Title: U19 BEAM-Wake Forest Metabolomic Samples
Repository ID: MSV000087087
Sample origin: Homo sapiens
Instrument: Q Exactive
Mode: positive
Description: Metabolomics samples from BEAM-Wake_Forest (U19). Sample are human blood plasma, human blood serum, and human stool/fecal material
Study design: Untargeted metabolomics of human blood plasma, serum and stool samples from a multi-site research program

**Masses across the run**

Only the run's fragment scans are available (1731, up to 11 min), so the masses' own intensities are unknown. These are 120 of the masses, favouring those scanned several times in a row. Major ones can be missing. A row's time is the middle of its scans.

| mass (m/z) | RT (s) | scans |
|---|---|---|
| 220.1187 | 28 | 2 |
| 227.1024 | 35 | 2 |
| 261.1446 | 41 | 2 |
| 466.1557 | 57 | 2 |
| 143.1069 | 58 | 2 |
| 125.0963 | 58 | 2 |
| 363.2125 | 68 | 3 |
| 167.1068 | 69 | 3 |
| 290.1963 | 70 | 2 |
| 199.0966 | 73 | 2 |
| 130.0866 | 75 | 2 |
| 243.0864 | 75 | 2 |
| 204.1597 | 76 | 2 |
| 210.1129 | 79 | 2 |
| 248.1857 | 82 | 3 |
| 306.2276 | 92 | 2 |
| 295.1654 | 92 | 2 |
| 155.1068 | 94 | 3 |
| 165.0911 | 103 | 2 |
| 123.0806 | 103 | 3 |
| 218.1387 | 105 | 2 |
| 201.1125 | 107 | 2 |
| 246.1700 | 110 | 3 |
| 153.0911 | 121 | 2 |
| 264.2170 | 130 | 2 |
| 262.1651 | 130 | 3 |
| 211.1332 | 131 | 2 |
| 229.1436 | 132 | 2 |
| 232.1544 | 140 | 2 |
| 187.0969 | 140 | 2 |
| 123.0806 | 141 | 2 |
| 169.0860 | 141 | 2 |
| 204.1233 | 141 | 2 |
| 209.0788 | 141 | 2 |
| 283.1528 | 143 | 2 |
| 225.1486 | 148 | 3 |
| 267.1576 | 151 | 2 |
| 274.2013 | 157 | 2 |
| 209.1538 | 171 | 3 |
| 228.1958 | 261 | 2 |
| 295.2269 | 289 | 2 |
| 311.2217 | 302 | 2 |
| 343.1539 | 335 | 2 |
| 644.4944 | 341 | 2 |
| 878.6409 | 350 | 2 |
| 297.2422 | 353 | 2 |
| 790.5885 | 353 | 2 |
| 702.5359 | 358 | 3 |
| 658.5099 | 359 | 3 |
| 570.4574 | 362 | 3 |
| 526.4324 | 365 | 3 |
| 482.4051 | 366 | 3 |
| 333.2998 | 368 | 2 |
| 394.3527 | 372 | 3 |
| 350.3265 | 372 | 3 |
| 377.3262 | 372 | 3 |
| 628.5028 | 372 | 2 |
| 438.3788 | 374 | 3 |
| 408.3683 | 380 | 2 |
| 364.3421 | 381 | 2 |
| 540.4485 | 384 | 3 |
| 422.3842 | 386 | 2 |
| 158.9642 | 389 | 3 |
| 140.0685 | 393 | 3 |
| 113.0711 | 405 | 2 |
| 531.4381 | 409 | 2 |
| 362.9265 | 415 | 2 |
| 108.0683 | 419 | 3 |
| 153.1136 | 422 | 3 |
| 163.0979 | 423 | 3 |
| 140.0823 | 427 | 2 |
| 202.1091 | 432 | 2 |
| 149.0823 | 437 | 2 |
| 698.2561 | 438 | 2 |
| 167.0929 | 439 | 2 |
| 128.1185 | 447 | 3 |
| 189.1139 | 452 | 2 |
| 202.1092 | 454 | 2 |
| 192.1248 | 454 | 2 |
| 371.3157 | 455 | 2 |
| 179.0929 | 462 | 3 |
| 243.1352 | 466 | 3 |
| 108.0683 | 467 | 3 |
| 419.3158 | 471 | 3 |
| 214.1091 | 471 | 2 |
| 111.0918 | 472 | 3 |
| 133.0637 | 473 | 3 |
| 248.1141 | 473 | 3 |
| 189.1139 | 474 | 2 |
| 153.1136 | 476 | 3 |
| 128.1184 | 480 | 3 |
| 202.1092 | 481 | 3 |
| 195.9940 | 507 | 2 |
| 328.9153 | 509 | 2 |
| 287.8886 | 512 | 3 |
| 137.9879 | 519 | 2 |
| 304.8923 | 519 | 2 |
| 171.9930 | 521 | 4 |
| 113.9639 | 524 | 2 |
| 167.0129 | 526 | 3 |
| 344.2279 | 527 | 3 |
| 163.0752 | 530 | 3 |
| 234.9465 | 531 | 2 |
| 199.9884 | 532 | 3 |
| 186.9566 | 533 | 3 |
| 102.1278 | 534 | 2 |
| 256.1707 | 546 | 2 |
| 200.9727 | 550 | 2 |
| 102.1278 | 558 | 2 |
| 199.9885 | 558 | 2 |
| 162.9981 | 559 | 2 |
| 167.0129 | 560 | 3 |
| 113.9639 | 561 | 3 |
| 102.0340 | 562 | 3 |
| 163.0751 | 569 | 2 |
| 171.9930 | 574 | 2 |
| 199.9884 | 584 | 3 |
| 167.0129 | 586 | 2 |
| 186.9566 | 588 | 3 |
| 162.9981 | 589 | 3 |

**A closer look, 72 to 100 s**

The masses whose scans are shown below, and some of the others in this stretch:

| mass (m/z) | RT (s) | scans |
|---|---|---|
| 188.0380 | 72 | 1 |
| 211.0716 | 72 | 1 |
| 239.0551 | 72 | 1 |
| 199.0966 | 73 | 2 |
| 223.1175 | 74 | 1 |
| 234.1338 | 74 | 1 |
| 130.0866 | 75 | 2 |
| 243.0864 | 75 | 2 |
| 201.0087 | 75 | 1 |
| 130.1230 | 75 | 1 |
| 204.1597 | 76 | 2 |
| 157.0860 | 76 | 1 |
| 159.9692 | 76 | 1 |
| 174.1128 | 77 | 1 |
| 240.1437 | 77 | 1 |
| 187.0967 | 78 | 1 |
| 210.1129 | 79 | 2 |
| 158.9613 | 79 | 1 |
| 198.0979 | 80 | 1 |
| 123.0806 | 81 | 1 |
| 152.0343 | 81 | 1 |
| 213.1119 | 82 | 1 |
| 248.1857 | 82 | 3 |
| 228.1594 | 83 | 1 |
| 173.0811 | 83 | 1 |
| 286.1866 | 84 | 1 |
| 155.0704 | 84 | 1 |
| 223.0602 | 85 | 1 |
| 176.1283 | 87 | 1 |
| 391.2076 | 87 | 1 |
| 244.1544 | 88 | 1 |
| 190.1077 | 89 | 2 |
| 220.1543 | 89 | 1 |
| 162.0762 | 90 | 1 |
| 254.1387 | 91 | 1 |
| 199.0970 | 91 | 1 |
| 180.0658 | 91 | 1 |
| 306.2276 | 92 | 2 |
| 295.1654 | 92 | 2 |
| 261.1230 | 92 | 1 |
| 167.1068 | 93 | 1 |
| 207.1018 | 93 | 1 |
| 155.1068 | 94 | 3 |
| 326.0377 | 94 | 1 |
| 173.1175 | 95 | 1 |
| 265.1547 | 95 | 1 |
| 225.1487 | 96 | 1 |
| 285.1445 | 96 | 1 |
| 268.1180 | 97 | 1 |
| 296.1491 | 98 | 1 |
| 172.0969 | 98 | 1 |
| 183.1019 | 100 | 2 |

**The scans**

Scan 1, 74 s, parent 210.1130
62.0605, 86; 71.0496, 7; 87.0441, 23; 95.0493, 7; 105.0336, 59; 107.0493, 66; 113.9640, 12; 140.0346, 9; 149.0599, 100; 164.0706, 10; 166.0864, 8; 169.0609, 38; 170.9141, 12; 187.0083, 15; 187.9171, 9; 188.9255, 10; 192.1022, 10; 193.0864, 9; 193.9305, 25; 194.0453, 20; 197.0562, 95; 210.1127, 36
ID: The ion is C11H16NO3+. (p = 0.99).
Assigned peaks: 62.0605: C2H8NO+; 71.0496: C4H7O+; 87.0441: C4H7O2+; 95.0493: C6H7O+; 105.0336: C7H5O+; 107.0493: C7H7O+; 140.0346: C6H6NO3+; 149.0599: C9H9O2+; 164.0706: C9H10NO2+; 166.0864: C9H12NO2+; 192.1022: C11H14NO2+; 193.0864: C11H13O3+; 210.1127: C11H16NO3+ (precursor)
Structure candidates for C11H15NO3 [M+H]+, most likely first: NCCOC(=O)CCc1ccccc1O, p=0.06; N-(2-hydroxyethyl)-3-(4-hydroxyphenyl)propanamide, O=C(CCc1ccc(O)cc1)NCCO, p=0.05; N-(2-hydroxyethyl)-3-(2-hydroxyphenyl)propanamide, O=C(CCc1ccccc1O)NCCO, p=0.04; something else, p=0.85

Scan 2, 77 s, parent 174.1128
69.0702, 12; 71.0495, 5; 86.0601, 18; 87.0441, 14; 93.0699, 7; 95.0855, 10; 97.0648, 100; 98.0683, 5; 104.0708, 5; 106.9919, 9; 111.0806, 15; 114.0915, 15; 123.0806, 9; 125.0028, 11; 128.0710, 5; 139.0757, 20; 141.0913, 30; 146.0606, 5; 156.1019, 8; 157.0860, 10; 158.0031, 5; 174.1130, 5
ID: C8H16NO3+; most likely C8H12O3 as [M+NH4]+. No structure assigned. (p = 0.79).
Assigned peaks: 69.0702: C5H9+; 71.0495: C4H7O+; 87.0441: C4H7O2+; 93.0699: C7H9+; 95.0855: C7H11+; 97.0648: C6H9O+; 111.0806: C7H11O+; 139.0757: C8H11O2+; 156.1019: C8H14NO2+; 157.0860: C8H13O3+; 174.1130: C8H16NO3+ (precursor)

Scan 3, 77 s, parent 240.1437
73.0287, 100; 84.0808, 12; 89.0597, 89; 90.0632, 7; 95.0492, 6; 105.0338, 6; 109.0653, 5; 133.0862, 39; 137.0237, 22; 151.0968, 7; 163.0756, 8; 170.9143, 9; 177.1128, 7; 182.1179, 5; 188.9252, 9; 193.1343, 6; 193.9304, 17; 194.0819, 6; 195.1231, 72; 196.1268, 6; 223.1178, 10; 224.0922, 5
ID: Likely 2-[2-[2-(2-hydroxyethoxy)ethoxy]ethoxy]ethyl formate, O=COCCOCCOCCOCCO (C9H18O6, [M+NH4]+). (p = 0.71). Class: Carboxylic acids and derivatives.
Assigned peaks: 73.0287: C3H5O2+; 89.0597: C4H9O2+ (*CCOCCO); 95.0492: C6H7O+; 105.0338: C7H5O+; 109.0653: C7H9O+; 133.0862: C6H13O3+ (*CCOCCOCCO); 151.0968: C6H15O4+; 177.1128: C8H17O4+ (*CCOCCOCCOCCO); 195.1231: C8H19O5+; 223.1178: C9H19O6+
Structure candidates for C9H18O6 [M+NH4]+, most likely first: 2-[2-[2-(2-hydroxyethoxy)ethoxy]ethoxy]ethyl formate, O=COCCOCCOCCOCCO, p=0.71; something else, p=0.29

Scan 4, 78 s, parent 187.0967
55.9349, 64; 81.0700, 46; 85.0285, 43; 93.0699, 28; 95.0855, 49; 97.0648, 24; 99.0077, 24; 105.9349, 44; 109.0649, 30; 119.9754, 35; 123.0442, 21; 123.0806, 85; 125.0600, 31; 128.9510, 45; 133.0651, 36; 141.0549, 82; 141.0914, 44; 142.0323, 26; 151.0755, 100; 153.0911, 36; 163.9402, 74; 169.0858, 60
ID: Ion C9H15O4+; neutral C9H14O4, RDBE 3; structure open.
Assigned peaks: 81.0700: C6H9+; 85.0285: C4H5O2+; 93.0699: C7H9+; 95.0855: C7H11+; 97.0648: C6H9O+; 99.0077: C4H3O3+; 109.0649: C7H9O+; 123.0442: C7H7O2+; 123.0806: C8H11O+; 125.0600: C7H9O2+; 133.0651: C9H9O+; 141.0549: C7H9O3+; 141.0914: C8H13O2+; 151.0755: C9H11O2+; 169.0858: C9H13O3+

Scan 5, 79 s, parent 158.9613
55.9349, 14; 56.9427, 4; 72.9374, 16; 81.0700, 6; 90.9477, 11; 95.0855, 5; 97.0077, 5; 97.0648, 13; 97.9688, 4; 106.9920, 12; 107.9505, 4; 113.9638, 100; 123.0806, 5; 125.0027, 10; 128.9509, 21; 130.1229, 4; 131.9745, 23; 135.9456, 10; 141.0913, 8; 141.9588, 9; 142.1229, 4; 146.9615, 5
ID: Reads as salt cluster ion. (p = 0.80)

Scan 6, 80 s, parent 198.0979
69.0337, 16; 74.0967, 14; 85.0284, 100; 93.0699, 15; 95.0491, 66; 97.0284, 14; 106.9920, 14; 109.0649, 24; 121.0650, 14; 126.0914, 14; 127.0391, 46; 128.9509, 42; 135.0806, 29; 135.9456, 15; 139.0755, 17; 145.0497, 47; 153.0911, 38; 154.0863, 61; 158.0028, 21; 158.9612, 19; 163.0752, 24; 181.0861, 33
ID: C6H16NO6+; most likely C6H12O6 as [M+NH4]+. No structure assigned. Some main peaks are unassigned, so the spectrum may be mixed.

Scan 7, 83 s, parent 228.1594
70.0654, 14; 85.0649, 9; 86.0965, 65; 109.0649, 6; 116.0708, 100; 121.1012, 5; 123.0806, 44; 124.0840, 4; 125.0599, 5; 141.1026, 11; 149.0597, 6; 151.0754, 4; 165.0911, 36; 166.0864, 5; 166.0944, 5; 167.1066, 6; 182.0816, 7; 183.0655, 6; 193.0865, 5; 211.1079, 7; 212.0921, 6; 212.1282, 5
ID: The ion is C12H22NO3+. (p = 1.00).
Assigned peaks: 85.0649: C5H9O+; 109.0649: C7H9O+; 121.1012: C9H13+; 123.0806: C8H11O+; 125.0599: C7H9O2+; 151.0754: C9H11O2+; 165.0911: C10H13O2+; 166.0864: C9H12NO2+; 167.1066: C10H15O2+; 212.1282: C11H18NO3+

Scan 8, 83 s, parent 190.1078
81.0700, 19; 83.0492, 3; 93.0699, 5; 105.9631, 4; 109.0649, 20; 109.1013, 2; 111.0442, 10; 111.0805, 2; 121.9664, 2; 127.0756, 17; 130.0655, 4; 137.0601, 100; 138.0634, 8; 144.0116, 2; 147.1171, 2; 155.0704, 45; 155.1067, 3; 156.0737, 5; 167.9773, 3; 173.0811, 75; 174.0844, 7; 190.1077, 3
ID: The ion is C8H16NO4+. (p = 1.00).
Assigned peaks: 81.0700: C6H9+; 93.0699: C7H9+; 109.0649: C7H9O+; 111.0442: C6H7O2+; 127.0756: C7H11O2+; 137.0601: C8H9O2+; 155.0704: C8H11O3+; 173.0811: C8H13O4+; 190.1077: C8H16NO4+ (precursor)

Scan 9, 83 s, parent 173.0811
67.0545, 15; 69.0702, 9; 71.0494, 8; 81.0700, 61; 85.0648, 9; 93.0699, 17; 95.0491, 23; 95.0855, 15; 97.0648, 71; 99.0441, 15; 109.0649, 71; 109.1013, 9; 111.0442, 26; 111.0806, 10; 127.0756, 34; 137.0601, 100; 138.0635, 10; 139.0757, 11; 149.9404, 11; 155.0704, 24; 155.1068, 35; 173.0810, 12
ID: The ion is C8H13O4+. (p = 1.00).
Assigned peaks: 67.0545: C5H7+; 69.0702: C5H9+; 71.0494: C4H7O+; 81.0700: C6H9+; 85.0648: C5H9O+; 93.0699: C7H9+; 95.0491: C6H7O+; 95.0855: C7H11+; 97.0648: C6H9O+; 99.0441: C5H7O2+; 109.0649: C7H9O+; 111.0442: C6H7O2+; 111.0806: C7H11O+; 127.0756: C7H11O2+; 137.0601: C8H9O2+; 155.0704: C8H11O3+; 173.0810: C8H13O4+ (precursor)

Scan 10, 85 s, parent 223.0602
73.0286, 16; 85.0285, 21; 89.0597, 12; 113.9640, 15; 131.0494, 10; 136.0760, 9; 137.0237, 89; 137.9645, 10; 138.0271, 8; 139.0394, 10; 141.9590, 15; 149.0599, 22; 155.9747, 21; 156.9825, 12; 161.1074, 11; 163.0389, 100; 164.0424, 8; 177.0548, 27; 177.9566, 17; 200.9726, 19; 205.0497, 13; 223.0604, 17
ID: The ion is C11H11O5+. (p = 0.99).
Assigned peaks: 73.0286: C3H5O2+; 85.0285: C4H5O2+; 131.0494: C9H7O+; 137.0237: C7H5O3+; 139.0394: C7H7O3+; 149.0599: C9H9O2+; 163.0389: C9H7O3+; 177.0548: C10H9O3+; 205.0497: C11H9O4+; 223.0604: C11H11O5+ (precursor)

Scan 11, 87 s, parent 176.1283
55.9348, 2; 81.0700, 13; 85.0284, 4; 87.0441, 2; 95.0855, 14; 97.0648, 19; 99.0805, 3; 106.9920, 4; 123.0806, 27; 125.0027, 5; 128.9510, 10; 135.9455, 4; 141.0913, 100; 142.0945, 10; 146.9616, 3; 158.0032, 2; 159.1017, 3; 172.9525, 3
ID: C8H18NO3+; most likely C8H14O3 as [M+NH4]+. No structure assigned. (p = 0.95).
Assigned peaks: 81.0700: C6H9+; 85.0284: C4H5O2+; 95.0855: C7H11+; 97.0648: C6H9O+; 123.0806: C8H11O+; 141.0913: C8H13O2+
Structure candidates for C8H14O3 [M+NH4]+, most likely first: 5-ethyl-5-[(1R)-1-hydroxyethyl]oxolan-2-one, CCC1(C(C)O)CCC(=O)O1, p=0.05; 4-ethyl-5-oxohexanoic acid, CCC(CCC(=O)O)C(C)=O, p=0.05; 6-(1-hydroxyethyl)-5-methyloxan-2-one, CC(O)C1OC(=O)CCC1C, p=0.04; something else, p=0.86

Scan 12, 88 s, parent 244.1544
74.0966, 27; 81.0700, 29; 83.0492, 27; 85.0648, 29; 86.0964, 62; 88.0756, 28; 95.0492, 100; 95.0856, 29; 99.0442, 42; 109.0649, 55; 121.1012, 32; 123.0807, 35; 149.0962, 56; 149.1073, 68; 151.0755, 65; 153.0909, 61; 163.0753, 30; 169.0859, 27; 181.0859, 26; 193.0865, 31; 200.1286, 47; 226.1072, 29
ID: The ion is C12H22NO4+. (p = 1.00).
Assigned peaks: 81.0700: C6H9+; 83.0492: C5H7O+; 85.0648: C5H9O+; 95.0492: C6H7O+; 95.0856: C7H11+; 99.0442: C5H7O2+; 109.0649: C7H9O+; 121.1012: C9H13+; 123.0807: C8H11O+; 149.0962: C10H13O+; 151.0755: C9H11O2+; 153.0909: C9H13O2+; 163.0753: C10H11O2+; 169.0859: C9H13O3+; 181.0859: C10H13O3+; 200.1286: C10H18NO3+

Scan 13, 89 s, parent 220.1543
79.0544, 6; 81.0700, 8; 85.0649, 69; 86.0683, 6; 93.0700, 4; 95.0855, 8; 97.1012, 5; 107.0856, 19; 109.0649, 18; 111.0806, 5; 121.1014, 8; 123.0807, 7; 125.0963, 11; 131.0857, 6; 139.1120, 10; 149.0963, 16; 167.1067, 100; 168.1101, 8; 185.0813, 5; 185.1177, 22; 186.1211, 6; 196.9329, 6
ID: C10H22NO4+; most likely C10H18O4 as [M+NH4]+. No structure assigned. (p = 0.98).
Assigned peaks: 79.0544: C6H7+; 81.0700: C6H9+; 85.0649: C5H9O+; 93.0700: C7H9+; 95.0855: C7H11+; 97.1012: C7H13+; 107.0856: C8H11+; 109.0649: C7H9O+; 111.0806: C7H11O+; 121.1014: C9H13+; 123.0807: C8H11O+; 125.0963: C8H13O+; 131.0857: C10H11+; 139.1120: C9H15O+; 149.0963: C10H13O+; 167.1067: C10H15O2+; 185.1177: C10H17O3+

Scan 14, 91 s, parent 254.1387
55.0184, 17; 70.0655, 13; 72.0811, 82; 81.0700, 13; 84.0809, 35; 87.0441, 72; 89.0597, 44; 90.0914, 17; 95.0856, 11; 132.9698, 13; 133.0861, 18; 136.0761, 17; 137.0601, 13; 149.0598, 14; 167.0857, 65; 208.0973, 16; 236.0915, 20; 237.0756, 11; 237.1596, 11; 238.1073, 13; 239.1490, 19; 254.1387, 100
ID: Ion formula probably C13H20NO4+. (p = 0.81).
Assigned peaks: 55.0184: C3H3O+; 70.0655: C4H8N+; 72.0811: C4H10N+; 81.0700: C6H9+; 84.0809: C5H10N+; 87.0441: C4H7O2+; 89.0597: C4H9O2+; 90.0914: C4H12NO+; 95.0856: C7H11+; 133.0861: C6H13O3+; 136.0761: C8H10NO+; 137.0601: C8H9O2+; 149.0598: C9H9O2+; 208.0973: C11H14NO3+; 238.1073: C12H16NO4+; 254.1387: C13H20NO4+ (precursor)

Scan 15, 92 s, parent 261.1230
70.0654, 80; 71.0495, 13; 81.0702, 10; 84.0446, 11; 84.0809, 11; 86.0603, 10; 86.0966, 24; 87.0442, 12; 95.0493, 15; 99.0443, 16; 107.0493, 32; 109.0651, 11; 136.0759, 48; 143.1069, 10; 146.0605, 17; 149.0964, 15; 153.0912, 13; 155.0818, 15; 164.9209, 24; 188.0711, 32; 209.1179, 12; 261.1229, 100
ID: [M+H]+ of C14H16N2O3; a weak lead is cyclo(tyrosyl-prolyl), O=C1NC(Cc2ccc(O)cc2)C(=O)N2CCCC12 or something close to it. (p = 0.58). Class: Carboxylic acids and derivatives.
Assigned peaks: 70.0654: C4H8N+; 71.0495: C4H7O+; 81.0702: C6H9+; 84.0446: C4H6NO+; 84.0809: C5H10N+; 86.0603: C4H8NO+; 86.0966: C5H12N+; 87.0442: C4H7O2+; 95.0493: C6H7O+; 99.0443: C5H7O2+; 107.0493: C7H7O+; 109.0651: C7H9O+; 136.0759: C8H10NO+; 146.0605: C9H8NO+; 149.0964: C10H13O+; 153.0912: C9H13O2+; 155.0818: C7H11N2O2+; 188.0711: C11H10NO2+; 261.1229: C14H17N2O3+ (precursor)

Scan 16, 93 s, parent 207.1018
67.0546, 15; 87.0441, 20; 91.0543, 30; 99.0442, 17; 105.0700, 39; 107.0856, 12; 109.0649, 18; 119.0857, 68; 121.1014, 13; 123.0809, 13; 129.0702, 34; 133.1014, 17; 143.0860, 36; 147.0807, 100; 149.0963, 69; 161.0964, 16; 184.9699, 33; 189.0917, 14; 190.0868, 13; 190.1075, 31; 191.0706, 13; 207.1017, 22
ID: The ion is C12H15O3+. (p = 0.99).
Assigned peaks: 67.0546: C5H7+; 87.0441: C4H7O2+; 91.0543: C7H7+; 99.0442: C5H7O2+; 105.0700: C8H9+; 107.0856: C8H11+; 109.0649: C7H9O+; 119.0857: C9H11+; 121.1014: C9H13+; 123.0809: C8H11O+; 129.0702: C10H9+; 133.1014: C10H13+; 143.0860: C11H11+; 147.0807: C10H11O+; 149.0963: C10H13O+; 161.0964: C11H13O+; 189.0917: C12H13O2+; 191.0706: C11H11O3+; 207.1017: C12H15O3+ (precursor)

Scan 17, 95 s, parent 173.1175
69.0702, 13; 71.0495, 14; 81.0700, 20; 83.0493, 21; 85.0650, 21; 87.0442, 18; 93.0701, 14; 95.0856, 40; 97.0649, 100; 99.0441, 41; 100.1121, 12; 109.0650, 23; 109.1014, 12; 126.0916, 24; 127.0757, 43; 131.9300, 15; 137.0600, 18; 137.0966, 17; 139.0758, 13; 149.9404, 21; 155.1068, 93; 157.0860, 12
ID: The ion is C9H17O3+. (p = 0.99).
Assigned peaks: 69.0702: C5H9+; 71.0495: C4H7O+; 81.0700: C6H9+; 83.0493: C5H7O+; 85.0650: C5H9O+; 87.0442: C4H7O2+; 93.0701: C7H9+; 95.0856: C7H11+; 97.0649: C6H9O+; 99.0441: C5H7O2+; 109.0650: C7H9O+; 109.1014: C8H13+; 127.0757: C7H11O2+; 137.0966: C9H13O+; 139.0758: C8H11O2+; 155.1068: C9H15O2+; 157.0860: C8H13O3+

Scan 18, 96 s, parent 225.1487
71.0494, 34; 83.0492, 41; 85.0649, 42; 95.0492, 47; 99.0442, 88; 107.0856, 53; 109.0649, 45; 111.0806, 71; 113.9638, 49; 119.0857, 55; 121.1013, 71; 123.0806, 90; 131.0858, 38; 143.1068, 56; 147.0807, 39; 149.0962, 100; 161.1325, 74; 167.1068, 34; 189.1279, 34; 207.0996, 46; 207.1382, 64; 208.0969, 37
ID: The ion is best explained as C13H21O3+.
Assigned peaks: 71.0494: C4H7O+; 83.0492: C5H7O+; 85.0649: C5H9O+; 95.0492: C6H7O+; 99.0442: C5H7O2+; 107.0856: C8H11+; 109.0649: C7H9O+; 111.0806: C7H11O+; 119.0857: C9H11+; 121.1013: C9H13+; 123.0806: C8H11O+; 131.0858: C10H11+; 143.1068: C8H15O2+; 147.0807: C10H11O+; 149.0962: C10H13O+; 161.1325: C12H17+; 167.1068: C10H15O2+; 189.1279: C13H17O+; 207.1382: C13H19O2+

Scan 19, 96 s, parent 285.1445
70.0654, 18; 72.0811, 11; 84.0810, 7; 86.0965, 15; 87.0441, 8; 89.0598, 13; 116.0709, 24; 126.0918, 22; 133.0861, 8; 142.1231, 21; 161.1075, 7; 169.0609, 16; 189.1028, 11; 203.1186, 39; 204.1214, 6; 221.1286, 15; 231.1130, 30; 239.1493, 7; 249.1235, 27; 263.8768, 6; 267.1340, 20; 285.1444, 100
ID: C13H21N2O5+; most likely C13H20N2O5 as [M+H]+. No structure assigned. (p = 0.84).
Assigned peaks: 70.0654: C4H8N+; 72.0811: C4H10N+; 84.0810: C5H10N+; 86.0965: C5H12N+; 87.0441: C4H7O2+; 89.0598: C4H9O2+; 116.0709: C5H10NO2+; 126.0918: C7H12NO+; 133.0861: C6H13O3+; 142.1231: C8H16NO+; 161.1075: C10H13N2+; 169.0609: C7H9N2O3+; 189.1028: C11H13N2O+; 203.1186: C12H15N2O+; 221.1286: C12H17N2O2+; 231.1130: C13H15N2O2+; 249.1235: C13H17N2O3+; 267.1340: C13H19N2O4+; 285.1444: C13H21N2O5+ (precursor)

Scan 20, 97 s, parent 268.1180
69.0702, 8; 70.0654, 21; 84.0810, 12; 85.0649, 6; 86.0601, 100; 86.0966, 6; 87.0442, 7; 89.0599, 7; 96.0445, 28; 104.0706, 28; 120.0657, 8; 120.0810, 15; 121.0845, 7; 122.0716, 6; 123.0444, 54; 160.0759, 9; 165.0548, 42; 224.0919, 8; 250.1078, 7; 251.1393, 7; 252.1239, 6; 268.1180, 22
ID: The ion is C13H18NO5+. (p = 1.00). Class: Carboxylic acids and derivatives.
Assigned peaks: 69.0702: C5H9+; 70.0654: C4H8N+; 84.0810: C5H10N+; 85.0649: C5H9O+; 86.0601: C4H8NO+; 86.0966: C5H12N+; 87.0442: C4H7O2+; 89.0599: C4H9O2+; 96.0445: C5H6NO+; 104.0706: C4H10NO2+; 120.0657: C4H10NO3+; 120.0810: C8H10N+; 123.0444: C7H7O2+; 160.0759: C10H10NO+; 165.0548: C9H9O3+; 224.0919: C11H14NO4+; 250.1078: C13H16NO4+; 268.1180: C13H18NO5+ (precursor)

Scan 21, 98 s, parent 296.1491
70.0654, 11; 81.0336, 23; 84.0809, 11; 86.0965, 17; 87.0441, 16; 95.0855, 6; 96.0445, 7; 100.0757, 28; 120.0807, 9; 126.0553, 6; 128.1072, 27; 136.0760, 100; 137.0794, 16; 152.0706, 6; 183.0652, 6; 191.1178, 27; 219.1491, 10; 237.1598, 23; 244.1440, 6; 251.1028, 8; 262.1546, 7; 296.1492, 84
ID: C15H22NO5+; most likely C15H21NO5 as [M+H]+. No structure assigned. (p = 0.78).
Assigned peaks: 70.0654: C4H8N+; 81.0336: C5H5O+; 84.0809: C5H10N+; 86.0965: C5H12N+; 87.0441: C4H7O2+; 95.0855: C7H11+; 96.0445: C5H6NO+; 100.0757: C5H10NO+; 120.0807: C8H10N+; 126.0553: C6H8NO2+; 128.1072: C7H14NO+; 136.0760: C8H10NO+; 152.0706: C8H10NO2+; 183.0652: C9H11O4+; 296.1492: C15H22NO5+ (precursor)

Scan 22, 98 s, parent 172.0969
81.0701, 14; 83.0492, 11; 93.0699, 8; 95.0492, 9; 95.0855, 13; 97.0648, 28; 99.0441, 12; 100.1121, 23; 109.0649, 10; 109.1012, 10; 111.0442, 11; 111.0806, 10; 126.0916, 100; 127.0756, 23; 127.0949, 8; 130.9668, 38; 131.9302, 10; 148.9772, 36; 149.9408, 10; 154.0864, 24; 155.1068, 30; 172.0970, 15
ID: The ion is C8H14NO3+. (p = 0.98).
Assigned peaks: 81.0701: C6H9+; 83.0492: C5H7O+; 93.0699: C7H9+; 95.0492: C6H7O+; 95.0855: C7H11+; 97.0648: C6H9O+; 99.0441: C5H7O2+; 100.1121: C6H14N+; 109.0649: C7H9O+; 111.0442: C6H7O2+; 111.0806: C7H11O+; 126.0916: C7H12NO+; 127.0756: C7H11O2+; 154.0864: C8H12NO2+; 172.0970: C8H14NO3+ (precursor)

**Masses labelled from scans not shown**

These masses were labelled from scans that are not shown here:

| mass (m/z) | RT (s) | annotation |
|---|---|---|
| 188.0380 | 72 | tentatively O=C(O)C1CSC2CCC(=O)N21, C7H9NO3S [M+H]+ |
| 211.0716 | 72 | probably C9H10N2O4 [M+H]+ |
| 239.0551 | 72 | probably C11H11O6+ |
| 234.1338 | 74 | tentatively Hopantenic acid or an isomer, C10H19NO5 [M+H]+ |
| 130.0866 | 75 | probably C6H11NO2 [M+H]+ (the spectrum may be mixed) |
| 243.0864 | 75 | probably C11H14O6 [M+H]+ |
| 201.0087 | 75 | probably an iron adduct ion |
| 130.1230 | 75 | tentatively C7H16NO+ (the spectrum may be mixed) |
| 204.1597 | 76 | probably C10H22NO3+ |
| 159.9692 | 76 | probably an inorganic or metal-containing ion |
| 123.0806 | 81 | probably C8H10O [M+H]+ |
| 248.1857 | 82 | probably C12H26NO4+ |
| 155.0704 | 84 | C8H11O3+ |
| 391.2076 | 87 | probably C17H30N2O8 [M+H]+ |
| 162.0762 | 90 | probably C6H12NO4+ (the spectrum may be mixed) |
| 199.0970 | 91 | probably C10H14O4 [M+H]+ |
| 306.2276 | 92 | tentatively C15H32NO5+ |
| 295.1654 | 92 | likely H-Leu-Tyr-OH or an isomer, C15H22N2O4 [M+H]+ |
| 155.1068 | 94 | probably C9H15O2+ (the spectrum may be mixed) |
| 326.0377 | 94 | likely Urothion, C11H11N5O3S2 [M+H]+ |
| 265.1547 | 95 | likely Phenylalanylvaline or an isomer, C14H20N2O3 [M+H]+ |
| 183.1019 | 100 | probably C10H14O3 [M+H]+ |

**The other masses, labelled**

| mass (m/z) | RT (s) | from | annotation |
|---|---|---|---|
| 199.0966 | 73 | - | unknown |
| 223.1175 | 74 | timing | probably [M+H]+ of the molecule that gives 240.1437 (C9H18O6), usually a lab contaminant |
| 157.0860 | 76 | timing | probably [M+H]+ of the molecule that gives 174.1128 (C8H12O3) |
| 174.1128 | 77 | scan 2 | probably C8H12O3 [M+NH4]+ |
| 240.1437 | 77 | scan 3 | likely 2-[2-[2-(2-hydroxyethoxy)ethoxy]ethoxy]ethyl formate, C9H18O6 [M+NH4]+, usually a lab contaminant |
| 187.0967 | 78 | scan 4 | C9H15O4+ |
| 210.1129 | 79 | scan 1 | C11H16NO3+ |
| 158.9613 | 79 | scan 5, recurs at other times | probably a salt cluster ion (perhaps background, or a peak's tail) |
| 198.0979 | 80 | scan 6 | probably C6H12O6 [M+NH4]+ (the spectrum may be mixed) |
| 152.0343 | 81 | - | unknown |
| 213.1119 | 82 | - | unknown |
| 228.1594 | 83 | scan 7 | C12H22NO3+ |
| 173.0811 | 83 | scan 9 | C8H13O4+ |
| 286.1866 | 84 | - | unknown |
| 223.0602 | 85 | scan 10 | C11H11O5+ |
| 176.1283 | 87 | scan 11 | probably C8H14O3 [M+NH4]+ |
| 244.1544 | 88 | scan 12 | C12H22NO4+ |
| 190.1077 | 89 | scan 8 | C8H16NO4+ |
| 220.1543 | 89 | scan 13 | probably C10H18O4 [M+NH4]+ |
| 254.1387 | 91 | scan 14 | tentatively C13H20NO4+ |
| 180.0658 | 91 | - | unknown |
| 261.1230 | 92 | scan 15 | tentatively cyclo(tyrosyl-prolyl) or an isomer, C14H16N2O3 [M+H]+ |
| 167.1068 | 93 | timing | probably [M+H-2H2O]+ of the molecule that gives 220.1543 (C10H18O4) |
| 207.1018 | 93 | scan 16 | C12H15O3+ |
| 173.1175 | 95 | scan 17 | C9H17O3+ |
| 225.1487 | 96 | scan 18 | C13H21O3+ |
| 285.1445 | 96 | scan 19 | probably C13H20N2O5 [M+H]+ |
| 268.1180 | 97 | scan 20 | C13H18NO5+ |
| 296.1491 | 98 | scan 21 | probably C15H21NO5 [M+H]+ |
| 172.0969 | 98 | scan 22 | C8H14NO3+ |

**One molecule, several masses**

- At 77 s, 2 masses probably come from one molecule, C8H12O3: 174.1128 [M+NH4]+ and 157.0860 [M+H]+.
- At 77 s, 2 masses probably come from one molecule, likely 2-[2-[2-(2-hydroxyethoxy)ethoxy]ethoxy]ethyl formate (C9H18O6), usually a lab contaminant: 240.1437 [M+NH4]+ and 223.1175 [M+H]+.
- At 89 s, 2 masses probably come from one molecule, C10H18O4: 220.1543 [M+NH4]+ and 167.1068 [M+H-2H2O]+.